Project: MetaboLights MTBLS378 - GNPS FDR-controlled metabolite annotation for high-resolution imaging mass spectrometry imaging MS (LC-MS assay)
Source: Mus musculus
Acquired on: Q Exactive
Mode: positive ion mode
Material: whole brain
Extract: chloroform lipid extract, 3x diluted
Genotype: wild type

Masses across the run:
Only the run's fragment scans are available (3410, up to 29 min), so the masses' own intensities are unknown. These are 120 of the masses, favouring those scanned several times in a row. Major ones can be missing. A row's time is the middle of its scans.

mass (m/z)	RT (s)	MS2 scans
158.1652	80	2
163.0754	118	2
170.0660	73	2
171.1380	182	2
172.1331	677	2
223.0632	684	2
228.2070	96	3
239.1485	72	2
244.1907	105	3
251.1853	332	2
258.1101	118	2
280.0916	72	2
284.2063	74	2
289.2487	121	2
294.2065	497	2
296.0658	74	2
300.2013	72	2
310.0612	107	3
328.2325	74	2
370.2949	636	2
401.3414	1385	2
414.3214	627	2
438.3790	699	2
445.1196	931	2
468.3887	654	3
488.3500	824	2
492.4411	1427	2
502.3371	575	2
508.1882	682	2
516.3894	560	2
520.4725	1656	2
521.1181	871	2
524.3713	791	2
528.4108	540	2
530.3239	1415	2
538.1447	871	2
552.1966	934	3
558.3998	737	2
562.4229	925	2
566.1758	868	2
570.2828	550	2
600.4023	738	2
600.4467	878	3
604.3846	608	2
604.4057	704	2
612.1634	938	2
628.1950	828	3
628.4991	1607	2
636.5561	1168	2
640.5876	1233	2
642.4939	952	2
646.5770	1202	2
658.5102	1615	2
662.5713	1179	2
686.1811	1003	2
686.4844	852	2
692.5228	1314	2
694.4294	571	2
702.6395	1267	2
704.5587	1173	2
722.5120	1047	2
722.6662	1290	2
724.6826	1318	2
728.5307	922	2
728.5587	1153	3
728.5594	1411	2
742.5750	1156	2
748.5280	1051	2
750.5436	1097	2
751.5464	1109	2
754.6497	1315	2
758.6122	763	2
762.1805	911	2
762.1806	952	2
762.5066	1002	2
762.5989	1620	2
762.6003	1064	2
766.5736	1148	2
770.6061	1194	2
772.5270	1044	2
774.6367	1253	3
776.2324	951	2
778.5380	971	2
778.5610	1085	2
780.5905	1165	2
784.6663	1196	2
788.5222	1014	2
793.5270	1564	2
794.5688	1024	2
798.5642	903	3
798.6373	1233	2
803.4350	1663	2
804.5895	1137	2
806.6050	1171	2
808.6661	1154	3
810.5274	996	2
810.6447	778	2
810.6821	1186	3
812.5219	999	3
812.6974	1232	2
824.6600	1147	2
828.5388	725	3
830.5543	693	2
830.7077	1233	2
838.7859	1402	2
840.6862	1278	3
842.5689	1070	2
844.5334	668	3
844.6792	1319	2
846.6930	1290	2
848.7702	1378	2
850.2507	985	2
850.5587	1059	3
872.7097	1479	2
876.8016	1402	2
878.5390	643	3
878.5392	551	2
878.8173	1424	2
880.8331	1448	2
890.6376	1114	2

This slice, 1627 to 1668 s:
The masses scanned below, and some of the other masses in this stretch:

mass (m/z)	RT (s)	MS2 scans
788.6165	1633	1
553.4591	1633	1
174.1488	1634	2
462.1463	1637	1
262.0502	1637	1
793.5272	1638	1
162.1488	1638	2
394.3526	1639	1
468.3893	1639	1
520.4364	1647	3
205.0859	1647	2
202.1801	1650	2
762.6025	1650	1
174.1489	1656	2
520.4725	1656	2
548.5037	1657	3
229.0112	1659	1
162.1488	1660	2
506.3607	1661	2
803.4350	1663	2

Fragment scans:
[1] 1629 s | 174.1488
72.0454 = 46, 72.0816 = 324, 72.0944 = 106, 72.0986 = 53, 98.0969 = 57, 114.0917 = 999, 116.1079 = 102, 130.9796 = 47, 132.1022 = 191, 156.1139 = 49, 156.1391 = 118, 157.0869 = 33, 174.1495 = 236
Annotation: C9H20NO2+; most likely C9H19NO2 as [M+H]+. No structure assigned. Estimated probability 0.96.
Peaks: 72.0454 C3H6NO+; 72.0816 C4H10N+; 98.0969 C6H12N+ (loss of C3H8O2); 114.0917 C6H12NO+ (loss of C3H8O); 116.1079 C6H14NO+ (loss of C3H6O); 132.1022 C6H14NO2+ (loss of C3H6); 156.1391 C9H18NO+ (loss of H2O); 174.1495 C9H20NO2+ (precursor)
Possible structures for C9H19NO2 [M+H]+ (probability): CC(=O)CC(C)NC(C)(C)CO (in silico): 14%; none of these: 86%

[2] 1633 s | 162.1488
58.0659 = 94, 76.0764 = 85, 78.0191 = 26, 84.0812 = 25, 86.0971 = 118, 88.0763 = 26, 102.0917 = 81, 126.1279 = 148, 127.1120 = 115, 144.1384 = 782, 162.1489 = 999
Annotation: Composition C8H20NO2+; not identified further. Estimated probability 0.99.
Peaks: 58.0659 C3H8N+; 76.0764 C3H10NO+ (loss of C5H10O); 86.0971 C5H12N+ (loss of C3H8O2); 102.0917 C5H12NO+ (loss of C3H8O); 126.1279 C8H16N+ (loss of 2 H2O); 127.1120 C8H15O+ (loss of H2O + NH3); 144.1384 C8H18NO+ (loss of H2O); 162.1489 C8H20NO2+ (precursor)

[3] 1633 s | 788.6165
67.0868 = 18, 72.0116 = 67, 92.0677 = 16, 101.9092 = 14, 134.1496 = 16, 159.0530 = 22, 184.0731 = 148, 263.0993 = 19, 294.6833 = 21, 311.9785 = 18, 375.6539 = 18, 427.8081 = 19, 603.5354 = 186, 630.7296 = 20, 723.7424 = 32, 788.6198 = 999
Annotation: phosphatidylcholine; PC 36:1; C44H86NO8P; [M+H]+.
Peaks: 184.0731 C5H15NO4P+; 603.5354 C39H71O4+; 788.6198 C44H87NO8P+ (precursor)

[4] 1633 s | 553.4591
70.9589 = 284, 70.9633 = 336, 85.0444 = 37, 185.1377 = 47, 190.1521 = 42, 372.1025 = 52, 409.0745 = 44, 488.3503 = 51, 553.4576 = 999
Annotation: Composition C35H62NaO3+; not identified further. This ion alone may not settle the call.

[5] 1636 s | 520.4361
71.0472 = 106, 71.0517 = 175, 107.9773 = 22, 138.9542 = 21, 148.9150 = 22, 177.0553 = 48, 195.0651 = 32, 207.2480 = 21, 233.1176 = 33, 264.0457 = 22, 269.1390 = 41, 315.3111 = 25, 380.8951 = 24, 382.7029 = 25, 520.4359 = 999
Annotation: Composition C32H58NO4+; not identified further. This scan alone may not settle the call.

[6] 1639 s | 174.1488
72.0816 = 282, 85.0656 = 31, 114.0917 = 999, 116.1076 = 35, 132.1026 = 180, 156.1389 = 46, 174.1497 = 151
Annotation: C9H20NO2+; most likely C9H19NO2 as [M+H]+. No structure assigned. Estimated probability 0.98.
Peaks: 72.0816 C4H10N+; 114.0917 C6H12NO+ (loss of C3H8O); 132.1026 C6H14NO2+ (loss of C3H6); 156.1389 C9H18NO+ (loss of H2O); 174.1497 C9H20NO2+ (precursor)
Possible structures for C9H19NO2 [M+H]+ (probability): CC(=O)CC(C)NC(C)(C)CO (in silico): 14%; none of these: 86%

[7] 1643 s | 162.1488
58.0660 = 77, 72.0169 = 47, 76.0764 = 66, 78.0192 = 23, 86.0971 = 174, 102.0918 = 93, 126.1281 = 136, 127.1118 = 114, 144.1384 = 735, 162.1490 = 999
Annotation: Composition C8H20NO2+; not identified further. Estimated probability 0.99.
Peaks: 58.0660 C3H8N+; 76.0764 C3H10NO+ (loss of C5H10O); 86.0971 C5H12N+ (loss of C3H8O2); 102.0918 C5H12NO+ (loss of C3H8O); 126.1281 C8H16N+ (loss of 2 H2O); 127.1118 C8H15O+ (loss of H2O + NH3); 144.1384 C8H18NO+ (loss of H2O); 162.1490 C8H20NO2+ (precursor)

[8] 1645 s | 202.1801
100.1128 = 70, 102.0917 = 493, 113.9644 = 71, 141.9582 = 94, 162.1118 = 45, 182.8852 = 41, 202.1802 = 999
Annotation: Composition C11H24NO2+; not identified further. Estimated probability 0.99.
Peaks: 100.1128 C6H14N+; 102.0917 C5H12NO+; 202.1802 C11H24NO2+ (precursor)
Possible structures (probability): Cyclohexyl isovalerate, CC(C)CC(=O)OC1CCCCC1 as [M+NH4]+: 18%; 4-Hydroxy-1-(2-hydroxyethyl)-2,2,6,6-tetramethylpiperidine, CC1(C)CC(O)CC(C)(C)N1CCO as [M+H]+: 4%; 2-Hexenyl 2-methylbutyrate, CCCC=CCOC(=O)C(C)CC as [M+NH4]+: 3%; none of these: 75%

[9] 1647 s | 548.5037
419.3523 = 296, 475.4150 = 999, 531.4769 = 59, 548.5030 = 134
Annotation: Composition C35H66NO3+; not identified further. Estimated probability 1.00. Likely class: Fatty Acyls.
Peaks: 419.3523 C27H47O3+; 475.4150 C31H55O3+ (loss of C4H11N); 531.4769 C35H63O3+ (loss of NH3); 548.5030 C35H66NO3+ (precursor)

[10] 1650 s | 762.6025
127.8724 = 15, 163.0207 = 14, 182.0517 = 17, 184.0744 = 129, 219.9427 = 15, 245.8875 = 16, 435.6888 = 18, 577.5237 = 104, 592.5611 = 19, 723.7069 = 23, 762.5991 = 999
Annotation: [M+H]+ of PC 34:0, C42H84NO8P (rule-based lipid annotation).
Peaks: 577.5237 C37H69O4+; 762.5991 C42H85NO8P+ (precursor)

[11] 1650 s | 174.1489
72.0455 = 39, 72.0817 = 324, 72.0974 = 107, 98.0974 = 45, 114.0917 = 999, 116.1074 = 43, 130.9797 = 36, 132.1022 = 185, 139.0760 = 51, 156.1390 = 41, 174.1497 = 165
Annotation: C9H20NO2+; most likely C9H19NO2 as [M+H]+. No structure assigned. Estimated probability 0.98.
Peaks: 72.0817 C4H10N+; 98.0974 C6H12N+ (loss of C3H8O2); 114.0917 C6H12NO+ (loss of C3H8O); 116.1074 C6H14NO+ (loss of C3H6O); 132.1022 C6H14NO2+ (loss of C3H6); 156.1390 C9H18NO+ (loss of H2O); 174.1497 C9H20NO2+ (precursor)
Possible structures for C9H19NO2 [M+H]+ (probability): CC(=O)CC(C)NC(C)(C)CO (in silico): 14%; none of these: 86%

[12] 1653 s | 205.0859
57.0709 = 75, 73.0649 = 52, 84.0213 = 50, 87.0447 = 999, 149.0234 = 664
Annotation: Composition C12H13O3+; not identified further. Estimated probability 0.98.
Peaks: 57.0709 C4H9+; 73.0649 C4H9O+; 87.0447 C4H7O2+; 149.0234 C8H5O3+ (loss of C4H8)

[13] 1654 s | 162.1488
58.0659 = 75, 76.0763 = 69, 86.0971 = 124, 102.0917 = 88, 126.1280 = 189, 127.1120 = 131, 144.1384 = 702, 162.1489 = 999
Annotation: Composition C8H20NO2+; not identified further. Estimated probability 0.99.
Peaks: 58.0659 C3H8N+; 76.0763 C3H10NO+ (loss of C5H10O); 86.0971 C5H12N+ (loss of C3H8O2); 102.0917 C5H12NO+ (loss of C3H8O); 126.1280 C8H16N+ (loss of 2 H2O); 127.1120 C8H15O+ (loss of H2O + NH3); 144.1384 C8H18NO+ (loss of H2O); 162.1489 C8H20NO2+ (precursor)

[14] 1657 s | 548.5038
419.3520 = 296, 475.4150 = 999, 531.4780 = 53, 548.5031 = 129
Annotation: Composition C35H66NO3+; not identified further. Estimated probability 1.00. Likely class: Fatty Acyls.
Peaks: 419.3520 C27H47O3+; 475.4150 C31H55O3+ (loss of C4H11N); 531.4780 C35H63O3+ (loss of NH3); 548.5031 C35H66NO3+ (precursor)

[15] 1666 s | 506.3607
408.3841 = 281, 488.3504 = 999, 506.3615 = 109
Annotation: C26H53NO6P+; most likely C26H52NO6P as [M+H]+. No structure assigned. Estimated probability 0.84. Likely class: Sphingolipids.
Peaks: 408.3841 C26H50NO2+ (loss of H3PO4); 488.3504 C26H51NO5P+ (loss of H2O); 506.3615 C26H53NO6P+ (precursor)

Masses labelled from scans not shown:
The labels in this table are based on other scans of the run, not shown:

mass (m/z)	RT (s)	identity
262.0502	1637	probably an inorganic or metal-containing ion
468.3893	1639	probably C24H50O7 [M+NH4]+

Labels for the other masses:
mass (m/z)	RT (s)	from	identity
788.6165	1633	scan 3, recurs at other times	PC 36:1, C44H86NO8P [M+H]+ (perhaps background, or a peak's tail)
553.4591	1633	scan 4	probably C35H62NaO3+
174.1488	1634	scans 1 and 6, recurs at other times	probably C9H19NO2 [M+H]+ (perhaps background, or a peak's tail)
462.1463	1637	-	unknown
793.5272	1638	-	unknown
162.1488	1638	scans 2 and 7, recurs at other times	C8H20NO2+ (perhaps background, or a peak's tail)
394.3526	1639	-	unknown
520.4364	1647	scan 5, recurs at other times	probably C32H58NO4+ (perhaps background, or a peak's tail)
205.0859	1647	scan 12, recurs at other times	C12H13O3+ (perhaps background, or a peak's tail)
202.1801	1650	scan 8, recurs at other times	C11H24NO2+ (perhaps background, or a peak's tail)
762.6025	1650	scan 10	PC 34:0, C42H84NO8P [M+H]+
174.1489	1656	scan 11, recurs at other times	probably C9H19NO2 [M+H]+ (perhaps background, or a peak's tail)
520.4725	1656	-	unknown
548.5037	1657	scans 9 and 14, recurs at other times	C35H66NO3+ (perhaps background, or a peak's tail)
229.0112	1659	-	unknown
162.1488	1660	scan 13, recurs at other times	C8H20NO2+ (perhaps background, or a peak's tail)
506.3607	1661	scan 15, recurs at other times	probably C26H52NO6P [M+H]+ (perhaps background, or a peak's tail)
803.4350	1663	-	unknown